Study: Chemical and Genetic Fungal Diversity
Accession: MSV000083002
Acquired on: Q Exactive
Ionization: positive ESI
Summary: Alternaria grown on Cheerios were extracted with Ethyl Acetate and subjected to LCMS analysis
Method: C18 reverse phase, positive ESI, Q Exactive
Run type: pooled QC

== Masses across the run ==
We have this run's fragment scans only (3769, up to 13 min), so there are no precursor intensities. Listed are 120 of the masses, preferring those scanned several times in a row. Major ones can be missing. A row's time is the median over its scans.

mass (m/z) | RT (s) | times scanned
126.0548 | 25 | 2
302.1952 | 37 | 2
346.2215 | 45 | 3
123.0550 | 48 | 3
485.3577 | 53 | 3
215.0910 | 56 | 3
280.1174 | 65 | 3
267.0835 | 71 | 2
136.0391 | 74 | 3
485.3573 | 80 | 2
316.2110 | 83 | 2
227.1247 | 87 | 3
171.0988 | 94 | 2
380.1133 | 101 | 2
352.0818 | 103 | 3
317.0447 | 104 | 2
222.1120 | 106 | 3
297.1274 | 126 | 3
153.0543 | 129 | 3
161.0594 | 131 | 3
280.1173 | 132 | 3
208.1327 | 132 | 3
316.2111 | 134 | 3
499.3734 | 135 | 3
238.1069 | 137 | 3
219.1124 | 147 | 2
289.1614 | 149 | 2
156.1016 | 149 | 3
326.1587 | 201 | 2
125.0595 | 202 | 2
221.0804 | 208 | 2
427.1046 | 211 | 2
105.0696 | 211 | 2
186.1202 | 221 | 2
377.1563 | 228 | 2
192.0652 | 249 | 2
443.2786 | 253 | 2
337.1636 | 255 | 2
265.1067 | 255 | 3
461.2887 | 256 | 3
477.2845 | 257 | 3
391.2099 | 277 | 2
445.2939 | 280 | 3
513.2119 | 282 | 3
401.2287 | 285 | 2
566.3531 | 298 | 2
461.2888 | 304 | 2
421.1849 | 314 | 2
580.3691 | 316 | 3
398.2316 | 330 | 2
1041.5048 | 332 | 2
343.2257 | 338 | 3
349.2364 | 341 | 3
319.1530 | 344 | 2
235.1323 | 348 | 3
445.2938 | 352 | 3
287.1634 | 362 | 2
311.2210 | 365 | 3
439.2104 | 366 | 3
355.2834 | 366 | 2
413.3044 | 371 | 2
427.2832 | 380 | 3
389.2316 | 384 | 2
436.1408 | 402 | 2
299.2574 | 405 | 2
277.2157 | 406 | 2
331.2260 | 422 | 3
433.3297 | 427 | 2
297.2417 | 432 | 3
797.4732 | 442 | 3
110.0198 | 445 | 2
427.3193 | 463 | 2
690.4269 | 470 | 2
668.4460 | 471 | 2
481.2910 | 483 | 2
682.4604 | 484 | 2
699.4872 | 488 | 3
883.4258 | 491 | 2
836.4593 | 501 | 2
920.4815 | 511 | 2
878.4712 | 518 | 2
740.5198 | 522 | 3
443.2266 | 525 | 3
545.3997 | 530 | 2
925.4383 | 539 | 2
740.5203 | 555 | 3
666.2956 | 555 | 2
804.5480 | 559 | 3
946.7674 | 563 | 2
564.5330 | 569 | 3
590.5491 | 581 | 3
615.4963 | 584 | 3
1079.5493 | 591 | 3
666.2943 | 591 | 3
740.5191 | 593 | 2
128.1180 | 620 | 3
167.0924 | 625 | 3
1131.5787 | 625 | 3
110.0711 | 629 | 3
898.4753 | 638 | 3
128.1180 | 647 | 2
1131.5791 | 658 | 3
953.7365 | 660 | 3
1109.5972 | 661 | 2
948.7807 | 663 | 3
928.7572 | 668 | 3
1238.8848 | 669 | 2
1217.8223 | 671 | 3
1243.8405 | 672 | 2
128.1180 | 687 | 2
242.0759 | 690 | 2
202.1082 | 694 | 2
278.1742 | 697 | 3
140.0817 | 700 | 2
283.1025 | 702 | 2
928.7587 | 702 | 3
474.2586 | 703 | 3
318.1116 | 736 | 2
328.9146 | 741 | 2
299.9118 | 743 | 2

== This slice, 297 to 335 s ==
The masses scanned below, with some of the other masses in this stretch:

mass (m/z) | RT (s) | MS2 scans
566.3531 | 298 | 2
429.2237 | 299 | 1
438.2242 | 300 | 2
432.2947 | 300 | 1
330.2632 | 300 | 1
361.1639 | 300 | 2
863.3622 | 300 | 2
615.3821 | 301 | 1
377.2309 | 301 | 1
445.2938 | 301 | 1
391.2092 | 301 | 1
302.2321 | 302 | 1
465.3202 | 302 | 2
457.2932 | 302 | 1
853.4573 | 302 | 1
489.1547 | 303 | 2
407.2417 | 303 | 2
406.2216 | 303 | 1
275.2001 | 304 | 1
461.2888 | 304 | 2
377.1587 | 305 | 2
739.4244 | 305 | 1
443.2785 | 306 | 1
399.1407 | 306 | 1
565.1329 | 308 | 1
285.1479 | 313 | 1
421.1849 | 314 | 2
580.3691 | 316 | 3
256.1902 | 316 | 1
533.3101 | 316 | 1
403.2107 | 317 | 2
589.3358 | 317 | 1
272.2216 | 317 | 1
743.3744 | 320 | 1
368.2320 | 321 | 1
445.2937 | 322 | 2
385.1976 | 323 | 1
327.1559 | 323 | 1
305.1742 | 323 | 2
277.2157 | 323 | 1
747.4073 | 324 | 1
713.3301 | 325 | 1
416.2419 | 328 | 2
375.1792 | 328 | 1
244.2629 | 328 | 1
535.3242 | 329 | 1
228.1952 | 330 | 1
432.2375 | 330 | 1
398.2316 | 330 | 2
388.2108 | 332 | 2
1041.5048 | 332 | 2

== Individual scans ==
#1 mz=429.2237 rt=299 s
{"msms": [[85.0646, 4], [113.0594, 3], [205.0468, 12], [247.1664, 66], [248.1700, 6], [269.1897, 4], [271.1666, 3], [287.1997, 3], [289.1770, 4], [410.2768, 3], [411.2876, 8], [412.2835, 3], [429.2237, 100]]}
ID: Best ion formula, uncertain: C23H34NaO6+.
Fragment ions: 85.0646 C5H9O+; 113.0594 C6H9O2+; 205.0468 C9H10NaO4+; 247.1664 C14H24NaO2+; 269.1897 C19H25O+; 271.1666 C16H24NaO2+; 287.1997 C19H27O2+; 289.1770 C16H26NaO3+; 429.2237 C23H34NaO6+ precursor

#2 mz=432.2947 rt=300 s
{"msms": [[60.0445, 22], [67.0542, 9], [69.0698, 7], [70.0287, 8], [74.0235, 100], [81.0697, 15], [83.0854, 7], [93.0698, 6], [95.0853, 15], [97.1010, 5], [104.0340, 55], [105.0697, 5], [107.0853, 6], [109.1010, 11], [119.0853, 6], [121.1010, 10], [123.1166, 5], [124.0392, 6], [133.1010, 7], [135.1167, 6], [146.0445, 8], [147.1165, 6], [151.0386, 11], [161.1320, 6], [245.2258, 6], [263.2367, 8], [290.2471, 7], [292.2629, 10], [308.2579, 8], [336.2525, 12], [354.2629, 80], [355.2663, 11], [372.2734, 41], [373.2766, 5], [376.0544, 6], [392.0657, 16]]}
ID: C22H42NO7+; most likely C22H41NO7 as [M+H]+. No structure assigned.
Fragment ions: 60.0445 C2H6NO+; 67.0542 C5H7+; 69.0698 C5H9+; 70.0287 C3H4NO+; 74.0235 C2H4NO2+; 81.0697 C6H9+; 83.0854 C6H11+; 93.0698 C7H9+; 95.0853 C7H11+; 97.1010 C7H13+; 104.0340 C3H6NO3+; 105.0697 C8H9+; 107.0853 C8H11+; 109.1010 C8H13+; 119.0853 C9H11+; 121.1010 C9H13+; 123.1166 C9H15+; 124.0392 C6H6NO2+; 133.1010 C10H13+; 135.1167 C10H15+; 146.0445 C5H8NO4+; 147.1165 C11H15+; 151.0386 C8H7O3+; 161.1320 C12H17+; 263.2367 C18H31O+; 290.2471 C19H32NO+; 292.2629 C19H34NO+; 308.2579 C19H34NO2+; 336.2525 C20H34NO3+; 354.2629 C20H36NO4+ (loss of C2H6O3); 372.2734 C20H38NO5+ (loss of C2H4O2)
Chance of each structure for C22H41NO7 [M+H]+: 0.21 Sphingofungin C, CCCCCCC(O)CCCCCCC=CC(OC(C)=O)C(O)C(O)C(N)C(=O)O; 0.04 4-acetyloxy-2-amino-3,5,14-trihydroxyicos-6-enoic acid, CCCCCCC(O)CCCCCCC=CC(O)C(OC(C)=O)C(O)C(N)C(=O)O; 0.75 other

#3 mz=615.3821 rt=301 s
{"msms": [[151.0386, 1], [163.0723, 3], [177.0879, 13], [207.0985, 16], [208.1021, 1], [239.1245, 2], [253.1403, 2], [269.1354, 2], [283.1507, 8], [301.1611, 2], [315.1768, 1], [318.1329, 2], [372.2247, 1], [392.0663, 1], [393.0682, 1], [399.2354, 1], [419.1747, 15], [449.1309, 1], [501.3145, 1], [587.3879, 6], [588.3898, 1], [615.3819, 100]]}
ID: C30H52N6NaO6+; most likely C30H52N6O6 as [M+Na]+. No structure assigned. Another ion of the same compound would help confirm this.
Fragment ions: 151.0386 C8H7O3+; 501.3145 C24H42N6NaO4+; 587.3879 C29H52N6NaO5+ (loss of CO); 615.3819 C30H52N6NaO6+ precursor

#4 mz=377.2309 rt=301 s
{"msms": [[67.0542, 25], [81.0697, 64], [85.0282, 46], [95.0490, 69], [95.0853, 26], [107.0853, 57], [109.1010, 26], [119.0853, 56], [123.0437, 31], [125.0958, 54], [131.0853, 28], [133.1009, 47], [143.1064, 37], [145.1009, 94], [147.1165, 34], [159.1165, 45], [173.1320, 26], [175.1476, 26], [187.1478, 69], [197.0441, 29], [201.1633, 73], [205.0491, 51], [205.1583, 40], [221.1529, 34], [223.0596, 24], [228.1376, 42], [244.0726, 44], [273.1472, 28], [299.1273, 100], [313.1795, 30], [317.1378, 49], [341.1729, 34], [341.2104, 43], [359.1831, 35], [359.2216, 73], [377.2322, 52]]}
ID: C22H33O5+; most likely C22H32O5 as [M+H]+. No structure assigned.
Fragment ions: 67.0542 C5H7+; 81.0697 C6H9+; 85.0282 C4H5O2+; 95.0490 C6H7O+; 95.0853 C7H11+; 107.0853 C8H11+; 109.1010 C8H13+; 119.0853 C9H11+; 123.0437 C7H7O2+; 125.0958 C8H13O+; 131.0853 C10H11+; 133.1009 C10H13+; 143.1064 C8H15O2+; 145.1009 C11H13+; 147.1165 C11H15+; 159.1165 C12H15+; 173.1320 C13H17+; 175.1476 C13H19+; 187.1478 C14H19+; 197.0441 C9H9O5+; 201.1633 C15H21+; 205.0491 C11H9O4+; 205.1583 C14H21O+; 221.1529 C14H21O2+; 223.0596 C11H11O5+; 273.1472 C17H21O3+; 313.1795 C20H25O3+; 341.2104 C22H29O3+ (loss of 2 H2O); 359.2216 C22H31O4+ (loss of H2O); 377.2322 C22H33O5+ precursor

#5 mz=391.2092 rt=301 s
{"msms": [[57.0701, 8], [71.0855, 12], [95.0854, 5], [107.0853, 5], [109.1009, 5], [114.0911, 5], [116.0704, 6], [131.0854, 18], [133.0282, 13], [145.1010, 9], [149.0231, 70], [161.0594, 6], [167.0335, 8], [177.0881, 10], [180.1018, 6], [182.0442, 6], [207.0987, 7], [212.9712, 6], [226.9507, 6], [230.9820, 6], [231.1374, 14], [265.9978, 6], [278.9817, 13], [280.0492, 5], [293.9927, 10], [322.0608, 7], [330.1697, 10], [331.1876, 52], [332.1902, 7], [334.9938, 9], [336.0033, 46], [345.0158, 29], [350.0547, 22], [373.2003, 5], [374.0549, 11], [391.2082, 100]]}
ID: Best ion formula, uncertain: C20H32NaO6+.
Fragment ions: 57.0701 C4H9+; 71.0855 C5H11+; 95.0854 C7H11+; 107.0853 C8H11+; 109.1009 C8H13+; 131.0854 C10H11+; 133.0282 C8H5O2+; 145.1010 C11H13+; 149.0231 C8H5O3+; 161.0594 C10H9O2+; 167.0335 C8H7O4+; 177.0881 C9H14NaO2+; 207.0987 C10H16NaO3+; 231.1374 C15H19O2+; 331.1876 C18H28NaO4+ (loss of C2H4O2); 391.2082 C20H32NaO6+ precursor

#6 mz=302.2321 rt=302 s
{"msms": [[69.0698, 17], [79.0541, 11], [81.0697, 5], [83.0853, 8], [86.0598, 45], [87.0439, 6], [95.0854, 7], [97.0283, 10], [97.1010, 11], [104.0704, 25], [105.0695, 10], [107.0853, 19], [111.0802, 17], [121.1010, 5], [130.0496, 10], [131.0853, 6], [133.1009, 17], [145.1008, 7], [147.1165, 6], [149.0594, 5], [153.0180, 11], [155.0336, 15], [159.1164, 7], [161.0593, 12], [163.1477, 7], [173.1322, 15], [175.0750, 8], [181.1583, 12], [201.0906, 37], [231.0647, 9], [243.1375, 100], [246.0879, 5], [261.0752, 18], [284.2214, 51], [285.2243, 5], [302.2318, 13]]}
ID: C16H32NO4+; most likely C16H31NO4 as [M+H]+. No structure assigned.
Fragment ions: 69.0698 C5H9+; 79.0541 C6H7+; 81.0697 C6H9+; 83.0853 C6H11+; 86.0598 C4H8NO+; 87.0439 C4H7O2+; 95.0854 C7H11+; 97.0283 C5H5O2+; 97.1010 C7H13+; 104.0704 C4H10NO2+; 105.0695 C8H9+; 107.0853 C8H11+; 111.0802 C7H11O+; 121.1010 C9H13+; 130.0496 C5H8NO3+; 131.0853 C10H11+; 133.1009 C10H13+; 145.1008 C11H13+; 147.1165 C11H15+; 149.0594 C9H9O2+; 159.1164 C12H15+; 163.1477 C12H19+; 173.1322 C13H17+; 181.1583 C12H21O+; 284.2214 C16H30NO3+ (loss of H2O); 302.2318 C16H32NO4+ precursor

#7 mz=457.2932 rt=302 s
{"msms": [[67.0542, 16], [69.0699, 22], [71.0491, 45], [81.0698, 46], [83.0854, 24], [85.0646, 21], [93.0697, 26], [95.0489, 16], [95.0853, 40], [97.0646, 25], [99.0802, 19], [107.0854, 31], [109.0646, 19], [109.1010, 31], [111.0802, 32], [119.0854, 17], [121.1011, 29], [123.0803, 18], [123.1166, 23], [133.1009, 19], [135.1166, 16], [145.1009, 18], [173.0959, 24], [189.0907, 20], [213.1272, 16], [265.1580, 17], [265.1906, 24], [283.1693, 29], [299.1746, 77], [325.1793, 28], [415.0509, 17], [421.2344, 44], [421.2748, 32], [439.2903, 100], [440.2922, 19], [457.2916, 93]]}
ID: Composition C28H41O5+; not identified further.
Fragment ions: 67.0542 C5H7+; 69.0699 C5H9+; 71.0491 C4H7O+; 81.0698 C6H9+; 83.0854 C6H11+; 85.0646 C5H9O+; 93.0697 C7H9+; 95.0489 C6H7O+; 95.0853 C7H11+; 97.0646 C6H9O+; 99.0802 C6H11O+; 107.0854 C8H11+; 109.0646 C7H9O+; 109.1010 C8H13+; 111.0802 C7H11O+; 119.0854 C9H11+; 121.1011 C9H13+; 123.0803 C8H11O+; 123.1166 C9H15+; 133.1009 C10H13+; 135.1166 C10H15+; 145.1009 C11H13+; 173.0959 C12H13O+; 189.0907 C12H13O2+; 213.1272 C15H17O+; 265.1580 C19H21O+; 283.1693 C19H23O2+; 325.1793 C21H25O3+; 457.2916 C28H41O5+ precursor

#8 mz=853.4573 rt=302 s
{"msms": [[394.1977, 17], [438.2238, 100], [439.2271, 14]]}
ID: Best ion formula, uncertain: C48H66N2NaO10+. Another ion of the same compound would help confirm this.
Fragment ions: 394.1977 C22H29NNaO4+; 438.2238 C24H33NNaO5+

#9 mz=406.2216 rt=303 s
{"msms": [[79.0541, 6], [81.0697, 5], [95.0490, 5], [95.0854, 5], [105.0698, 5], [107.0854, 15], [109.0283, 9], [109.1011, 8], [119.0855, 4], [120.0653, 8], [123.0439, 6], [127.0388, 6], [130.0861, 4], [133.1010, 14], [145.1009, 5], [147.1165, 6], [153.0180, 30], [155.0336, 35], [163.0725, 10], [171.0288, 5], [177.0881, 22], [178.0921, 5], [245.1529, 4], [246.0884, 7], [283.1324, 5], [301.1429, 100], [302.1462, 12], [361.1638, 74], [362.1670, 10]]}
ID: Best ion formula, uncertain: C22H32NO6+. A better scan would help confirm this.
Fragment ions: 79.0541 C6H7+; 81.0697 C6H9+; 95.0490 C6H7O+; 95.0854 C7H11+; 105.0698 C8H9+; 107.0854 C8H11+; 109.0283 C6H5O2+; 109.1011 C8H13+; 119.0855 C9H11+; 123.0439 C7H7O2+; 127.0388 C6H7O3+; 133.1010 C10H13+; 145.1009 C11H13+; 147.1165 C11H15+; 153.0180 C7H5O4+; 155.0336 C7H7O4+; 171.0288 C7H7O5+; 245.1529 C16H21O2+; 301.1429 C18H21O4+; 361.1638 C20H25O6+ (loss of C2H7N)

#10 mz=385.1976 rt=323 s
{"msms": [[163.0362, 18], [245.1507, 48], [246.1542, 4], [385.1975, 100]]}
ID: C21H30NaO5+; most likely C21H30O5 as [M+Na]+. No structure assigned.
Fragment ions: 163.0362 C7H8NaO3+; 245.1507 C14H22NaO2+; 385.1975 C21H30NaO5+ precursor
Chance of each structure for C21H30O5 [M+Na]+: 0.06 Talarolutin A, CC1CC(=O)C2=C(O1)OC1(C)CCC3C(C)(C)C(O)CC(=O)C3(C)C1C2; 0.04 CC1CC(=O)C2=C(O1)OC1(C)CCC3(O)C(C)(C)CCC(=O)C3(C)C1C2; 0.90 other

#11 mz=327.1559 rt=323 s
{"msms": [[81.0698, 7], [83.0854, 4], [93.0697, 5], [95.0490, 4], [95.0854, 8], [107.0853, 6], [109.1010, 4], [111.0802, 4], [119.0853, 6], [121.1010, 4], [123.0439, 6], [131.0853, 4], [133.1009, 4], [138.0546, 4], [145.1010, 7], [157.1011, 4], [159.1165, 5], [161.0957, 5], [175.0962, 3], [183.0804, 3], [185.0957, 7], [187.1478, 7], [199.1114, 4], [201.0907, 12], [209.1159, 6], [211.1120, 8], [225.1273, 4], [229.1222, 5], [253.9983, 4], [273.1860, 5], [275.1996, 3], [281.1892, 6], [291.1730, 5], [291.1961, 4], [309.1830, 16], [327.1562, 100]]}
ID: C18H24NaO4+; most likely C18H24O4 as [M+Na]+. No structure assigned. Another ion of the same compound would help confirm this.
Fragment ions: 81.0698 C6H9+; 83.0854 C6H11+; 93.0697 C7H9+; 95.0490 C6H7O+; 95.0854 C7H11+; 107.0853 C8H11+; 109.1010 C8H13+; 111.0802 C7H11O+; 119.0853 C9H11+; 121.1010 C9H13+; 123.0439 C7H7O2+; 131.0853 C10H11+; 133.1009 C10H13+; 145.1010 C11H13+; 157.1011 C12H13+; 159.1165 C12H15+; 161.0957 C11H13O+; 175.0962 C8H15O4+; 183.0804 C13H11O+; 185.0957 C13H13O+; 187.1478 C14H19+; 199.1114 C14H15O+; 201.0907 C13H13O2+; 209.1159 C12H17O3+; 211.1120 C15H15O+; 225.1273 C16H17O+; 229.1222 C15H17O2+ (loss of C3H7NaO2); 327.1562 C18H24NaO4+ precursor

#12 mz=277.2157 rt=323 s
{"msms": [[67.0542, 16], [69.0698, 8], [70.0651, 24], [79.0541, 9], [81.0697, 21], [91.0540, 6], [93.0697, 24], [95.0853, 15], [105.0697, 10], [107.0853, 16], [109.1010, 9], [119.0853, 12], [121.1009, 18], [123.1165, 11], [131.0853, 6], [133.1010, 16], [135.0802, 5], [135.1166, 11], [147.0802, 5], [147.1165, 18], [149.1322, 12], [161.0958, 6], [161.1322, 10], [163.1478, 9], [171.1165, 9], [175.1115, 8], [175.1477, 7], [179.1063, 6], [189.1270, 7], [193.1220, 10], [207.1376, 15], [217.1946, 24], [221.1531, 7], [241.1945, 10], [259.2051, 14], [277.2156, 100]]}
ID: Losses from the precursor: H2O to 259.2051, 2 H2O to 241.1945, C4H8 to 221.1531, C2H4O2 to 217.1946. Fragments with one fitting formula: 163.1478 C12H19+, 161.1322 C12H17+, 149.1322 C11H17+, 147.1165 C11H15+, 135.1166 C10H15+, 135.0802 C9H11O+, 133.1010 C10H13+, 131.0853 C10H11+, 123.1165 C9H15+, 121.1009 C9H13+, 119.0853 C9H11+, 109.1010 C8H13+, 107.0853 C8H11+, 105.0697 C8H9+, 95.0853 C7H11+, 93.0697 C7H9+, 91.0540 C7H7+, 81.0697 C6H9+, 79.0541 C6H7+, 70.0651 C4H8N+, 69.0698 C5H9+, 67.0542 C5H7+. Often a marker: 91.0540 (benzyl or tropylium), 70.0651 (proline immonium); isomers are possible.

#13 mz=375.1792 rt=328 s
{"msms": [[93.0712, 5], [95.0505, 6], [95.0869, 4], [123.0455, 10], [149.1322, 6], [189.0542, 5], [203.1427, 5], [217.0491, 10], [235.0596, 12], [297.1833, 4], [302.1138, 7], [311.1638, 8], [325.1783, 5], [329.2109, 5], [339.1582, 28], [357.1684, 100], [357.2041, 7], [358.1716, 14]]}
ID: C21H27O6+; most likely C21H26O6 as [M+H]+. No structure assigned.
Fragment ions: 149.1322 C11H17+; 189.0542 C11H9O3+; 203.1427 C14H19O+; 217.0491 C12H9O4+; 235.0596 C12H11O5+; 297.1833 C20H25O2+ (loss of CH2O4); 311.1638 C20H23O3+ (loss of CH2O2 + H2O); 339.1582 C21H23O4+ (loss of 2 H2O); 357.1684 C21H25O5+ (loss of H2O)

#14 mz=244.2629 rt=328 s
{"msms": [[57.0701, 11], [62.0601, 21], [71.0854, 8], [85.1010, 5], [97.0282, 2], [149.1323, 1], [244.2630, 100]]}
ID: Composition C15H34NO+; not identified further.
Fragment ions: 57.0701 C4H9+; 62.0601 C2H8NO+; 71.0854 C5H11+; 85.1010 C6H13+; 244.2630 C15H34NO+ precursor

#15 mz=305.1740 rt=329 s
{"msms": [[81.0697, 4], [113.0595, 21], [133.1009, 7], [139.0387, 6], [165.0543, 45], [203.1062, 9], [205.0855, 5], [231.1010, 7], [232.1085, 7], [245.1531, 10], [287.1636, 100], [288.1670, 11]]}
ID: Appears at about the same time as scan 11, and together they fit one molecule, C18H24O4, as [M+Na]+ there and [M+H]+ here. The ion is then C18H25O4+.
Fragment ions: 81.0697 C6H9+; 113.0595 C6H9O2+; 133.1009 C10H13+; 139.0387 C7H7O3+; 165.0543 C9H9O3+; 203.1062 C13H15O2+; 205.0855 C12H13O3+; 231.1010 C14H15O3+ (loss of C4H10O); 245.1531 C16H21O2+ (loss of C2H4O2); 287.1636 C18H23O3+ (loss of H2O)

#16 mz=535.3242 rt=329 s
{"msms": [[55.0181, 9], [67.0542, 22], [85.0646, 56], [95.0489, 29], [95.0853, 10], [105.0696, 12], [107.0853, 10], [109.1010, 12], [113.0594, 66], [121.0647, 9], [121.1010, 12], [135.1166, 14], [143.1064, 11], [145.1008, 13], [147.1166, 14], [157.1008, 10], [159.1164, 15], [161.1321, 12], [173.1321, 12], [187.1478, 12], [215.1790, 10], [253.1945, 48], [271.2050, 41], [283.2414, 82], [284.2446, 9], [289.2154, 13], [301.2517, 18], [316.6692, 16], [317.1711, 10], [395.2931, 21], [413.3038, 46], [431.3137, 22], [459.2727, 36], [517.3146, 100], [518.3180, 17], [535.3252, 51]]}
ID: C30H47O8+; most likely C30H46O8 as [M+H]+. No structure assigned. Class: Steroids and steroid derivatives.
Fragment ions: 55.0181 C3H3O+; 67.0542 C5H7+; 85.0646 C5H9O+; 95.0489 C6H7O+; 95.0853 C7H11+; 105.0696 C8H9+; 107.0853 C8H11+; 109.1010 C8H13+; 113.0594 C6H9O2+; 121.0647 C8H9O+; 121.1010 C9H13+; 135.1166 C10H15+; 143.1064 C8H15O2+; 145.1008 C11H13+; 147.1166 C11H15+; 157.1008 C12H13+; 159.1164 C12H15+; 161.1321 C12H17+; 173.1321 C13H17+; 187.1478 C14H19+; 215.1790 C16H23+; 253.1945 C19H25+; 271.2050 C19H27O+; 283.2414 C21H31+; 289.2154 C19H29O2+; 301.2517 C21H33O+; 395.2931 C27H39O2+; 413.3038 C27H41O3+; 431.3137 C27H43O4+; 459.2727 C27H39O6+ (loss of C3H8O2); 517.3146 C30H45O7+ (loss of H2O); 535.3252 C30H47O8+ precursor

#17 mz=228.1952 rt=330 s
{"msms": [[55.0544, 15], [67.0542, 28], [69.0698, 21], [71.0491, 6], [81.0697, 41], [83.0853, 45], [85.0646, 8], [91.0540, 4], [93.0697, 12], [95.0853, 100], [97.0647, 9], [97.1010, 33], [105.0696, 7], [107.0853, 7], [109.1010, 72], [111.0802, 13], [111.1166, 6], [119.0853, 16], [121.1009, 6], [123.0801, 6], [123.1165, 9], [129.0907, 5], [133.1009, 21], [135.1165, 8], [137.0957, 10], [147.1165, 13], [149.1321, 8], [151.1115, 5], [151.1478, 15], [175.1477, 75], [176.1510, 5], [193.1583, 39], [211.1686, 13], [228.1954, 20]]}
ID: Composition C13H26NO2+; not identified further. Class: Fatty Acyls.
Fragment ions: 55.0544 C4H7+; 67.0542 C5H7+; 69.0698 C5H9+; 71.0491 C4H7O+; 81.0697 C6H9+; 83.0853 C6H11+; 85.0646 C5H9O+; 91.0540 C7H7+; 93.0697 C7H9+; 95.0853 C7H11+; 97.0647 C6H9O+; 97.1010 C7H13+; 105.0696 C8H9+; 107.0853 C8H11+; 109.1010 C8H13+; 111.0802 C7H11O+; 111.1166 C8H15+; 119.0853 C9H11+; 121.1009 C9H13+; 123.0801 C8H11O+; 123.1165 C9H15+; 129.0907 C7H13O2+ (loss of C6H13N); 133.1009 C10H13+; 135.1165 C10H15+; 147.1165 C11H15+; 149.1321 C11H17+; 151.1115 C10H15O+; 151.1478 C11H19+ (loss of C2H7NO2); 175.1477 C13H19+ (loss of 2 H2O + NH3); 193.1583 C13H21O+ (loss of H2O + NH3); 211.1686 C13H23O2+ (loss of NH3); 228.1954 C13H26NO2+ precursor

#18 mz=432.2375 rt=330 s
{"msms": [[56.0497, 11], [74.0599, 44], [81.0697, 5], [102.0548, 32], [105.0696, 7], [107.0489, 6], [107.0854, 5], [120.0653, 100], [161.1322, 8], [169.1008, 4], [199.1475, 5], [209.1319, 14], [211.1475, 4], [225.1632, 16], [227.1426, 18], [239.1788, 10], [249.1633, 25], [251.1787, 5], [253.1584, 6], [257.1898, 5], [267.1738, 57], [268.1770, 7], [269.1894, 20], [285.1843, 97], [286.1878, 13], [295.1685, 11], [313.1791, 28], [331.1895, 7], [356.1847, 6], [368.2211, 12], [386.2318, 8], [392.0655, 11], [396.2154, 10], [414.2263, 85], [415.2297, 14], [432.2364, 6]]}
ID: C24H34NO6+; most likely C24H33NO6 as [M+H]+. No structure assigned.
Fragment ions: 56.0497 C3H6N+; 74.0599 C3H8NO+; 81.0697 C6H9+; 102.0548 C4H8NO2+; 105.0696 C8H9+; 107.0489 C7H7O+; 107.0854 C8H11+; 120.0653 C4H10NO3+; 161.1322 C12H17+; 169.1008 C13H13+; 199.1475 C15H19+; 209.1319 C16H17+; 211.1475 C16H19+; 225.1632 C17H21+; 227.1426 C16H19O+; 239.1788 C18H23+; 249.1633 C19H21+; 251.1787 C19H23+; 253.1584 C18H21O+; 257.1898 C18H25O+; 267.1738 C19H23O+; 269.1894 C19H25O+; 285.1843 C19H25O2+; 295.1685 C20H23O2+; 313.1791 C20H25O3+; 331.1895 C20H27O4+; 356.1847 C21H26NO4+ (loss of C3H8O2); 368.2211 C23H30NO3+ (loss of CH2O2 + H2O); 386.2318 C23H32NO4+ (loss of CH2O2); 396.2154 C24H30NO4+ (loss of 2 H2O); 414.2263 C24H32NO5+ (loss of H2O); 432.2364 C24H34NO6+ precursor

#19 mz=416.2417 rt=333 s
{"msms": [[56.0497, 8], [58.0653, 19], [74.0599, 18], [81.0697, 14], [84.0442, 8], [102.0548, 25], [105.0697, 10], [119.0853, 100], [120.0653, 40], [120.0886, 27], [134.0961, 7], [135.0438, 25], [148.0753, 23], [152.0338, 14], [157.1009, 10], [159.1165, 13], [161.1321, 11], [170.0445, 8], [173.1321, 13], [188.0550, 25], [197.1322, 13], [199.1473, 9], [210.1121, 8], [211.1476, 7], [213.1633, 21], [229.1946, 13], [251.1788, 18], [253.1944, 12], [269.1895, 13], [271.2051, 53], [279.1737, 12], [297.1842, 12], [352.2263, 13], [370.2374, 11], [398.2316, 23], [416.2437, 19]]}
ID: C24H34NO5+; most likely C24H33NO5 as [M+H]+. No structure assigned.
Fragment ions: 56.0497 C3H6N+; 58.0653 C3H8N+; 74.0599 C3H8NO+; 81.0697 C6H9+; 84.0442 C4H6NO+; 102.0548 C4H8NO2+; 105.0697 C8H9+; 119.0853 C9H11+; 120.0653 C4H10NO3+; 134.0961 C9H12N+; 135.0438 C8H7O2+; 148.0753 C9H10NO+; 152.0338 C7H6NO3+; 157.1009 C12H13+; 159.1165 C12H15+; 161.1321 C12H17+; 170.0445 C7H8NO4+; 173.1321 C13H17+; 188.0550 C7H10NO5+; 197.1322 C15H17+; 199.1473 C15H19+; 210.1121 C11H16NO3+; 211.1476 C16H19+; 213.1633 C16H21+; 229.1946 C17H25+; 251.1788 C19H23+; 253.1944 C19H25+; 269.1895 C19H25O+; 271.2051 C19H27O+; 279.1737 C20H23O+; 297.1842 C20H25O2+; 352.2263 C23H30NO2+ (loss of CH2O2 + H2O); 370.2374 C23H32NO3+ (loss of CH2O2); 398.2316 C24H32NO4+ (loss of H2O); 416.2437 C24H34NO5+ precursor

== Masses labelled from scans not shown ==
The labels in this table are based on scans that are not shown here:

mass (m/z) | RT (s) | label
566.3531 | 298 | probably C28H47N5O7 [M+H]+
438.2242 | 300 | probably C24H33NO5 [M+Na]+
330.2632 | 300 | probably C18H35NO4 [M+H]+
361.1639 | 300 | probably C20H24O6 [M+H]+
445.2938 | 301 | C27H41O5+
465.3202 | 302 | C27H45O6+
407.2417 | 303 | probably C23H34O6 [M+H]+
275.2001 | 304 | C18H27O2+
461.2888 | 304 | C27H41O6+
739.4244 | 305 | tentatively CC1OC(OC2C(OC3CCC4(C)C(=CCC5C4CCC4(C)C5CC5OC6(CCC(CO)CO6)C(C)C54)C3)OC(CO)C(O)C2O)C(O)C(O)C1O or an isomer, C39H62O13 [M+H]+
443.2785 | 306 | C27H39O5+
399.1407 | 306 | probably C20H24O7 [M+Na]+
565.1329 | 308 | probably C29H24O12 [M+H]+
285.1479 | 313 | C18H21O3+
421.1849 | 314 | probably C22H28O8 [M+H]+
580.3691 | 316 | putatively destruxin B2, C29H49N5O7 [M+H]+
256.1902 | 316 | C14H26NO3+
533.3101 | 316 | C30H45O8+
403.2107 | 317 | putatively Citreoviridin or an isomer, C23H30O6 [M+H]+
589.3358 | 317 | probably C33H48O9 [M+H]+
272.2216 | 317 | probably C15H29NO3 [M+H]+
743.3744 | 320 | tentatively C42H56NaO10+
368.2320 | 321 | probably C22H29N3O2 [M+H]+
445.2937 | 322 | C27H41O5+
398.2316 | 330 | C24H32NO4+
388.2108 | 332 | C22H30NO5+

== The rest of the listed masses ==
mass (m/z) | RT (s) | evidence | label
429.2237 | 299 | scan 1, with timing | probably [M+Na]+ of the molecule that gives 407.2417 (C23H34O6)
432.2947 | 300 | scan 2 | probably C22H41NO7 [M+H]+
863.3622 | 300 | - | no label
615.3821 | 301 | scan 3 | probably C30H52N6O6 [M+Na]+
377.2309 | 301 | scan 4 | probably C22H32O5 [M+H]+
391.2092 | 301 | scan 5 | tentatively C20H32NaO6+
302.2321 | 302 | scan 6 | probably C16H31NO4 [M+H]+
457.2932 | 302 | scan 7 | C28H41O5+
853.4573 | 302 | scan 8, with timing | probably [2M+Na]+ of the molecule that gives 438.2242 (C24H33NO5)
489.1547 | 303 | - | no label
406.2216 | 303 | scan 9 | tentatively C22H32NO6+
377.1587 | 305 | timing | probably [M+H]+ of the molecule that gives 399.1407 (C20H24O7)
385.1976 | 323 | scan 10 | probably C21H30O5 [M+Na]+
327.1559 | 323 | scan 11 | probably C18H24O4 [M+Na]+
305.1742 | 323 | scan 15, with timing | probably [M+H]+ of the molecule that gives 327.1559 (C18H24O4)
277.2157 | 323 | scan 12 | no label
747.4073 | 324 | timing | probably [2M+Na]+ of the molecule that gives 385.1976 (C21H30O5)
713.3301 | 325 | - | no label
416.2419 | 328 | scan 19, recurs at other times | probably C24H33NO5 [M+H]+ (perhaps background, or a peak's tail)
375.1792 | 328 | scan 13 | probably C21H26O6 [M+H]+
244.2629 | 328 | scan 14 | C15H34NO+
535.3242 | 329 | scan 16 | probably C30H46O8 [M+H]+
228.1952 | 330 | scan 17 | C13H26NO2+
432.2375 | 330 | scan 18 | probably C24H33NO6 [M+H]+
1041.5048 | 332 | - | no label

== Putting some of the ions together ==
- At 300 s, 2 masses probably come from one molecule, C24H33NO5: 438.2242 [M+Na]+ and 853.4573 [2M+Na]+.
- At 303 s, 2 masses probably come from one molecule, C23H34O6: 407.2417 [M+H]+ and 429.2237 [M+Na]+.
- At 306 s, 2 masses probably come from one molecule, C20H24O7: 399.1407 [M+Na]+ and 377.1587 [M+H]+.
- At 323 s, 2 masses probably come from one molecule, C21H30O5: 385.1976 [M+Na]+ and 747.4073 [2M+Na]+.
- At 323 s, 2 masses probably come from one molecule, C18H24O4: 327.1559 [M+Na]+ and 305.1742 [M+H]+.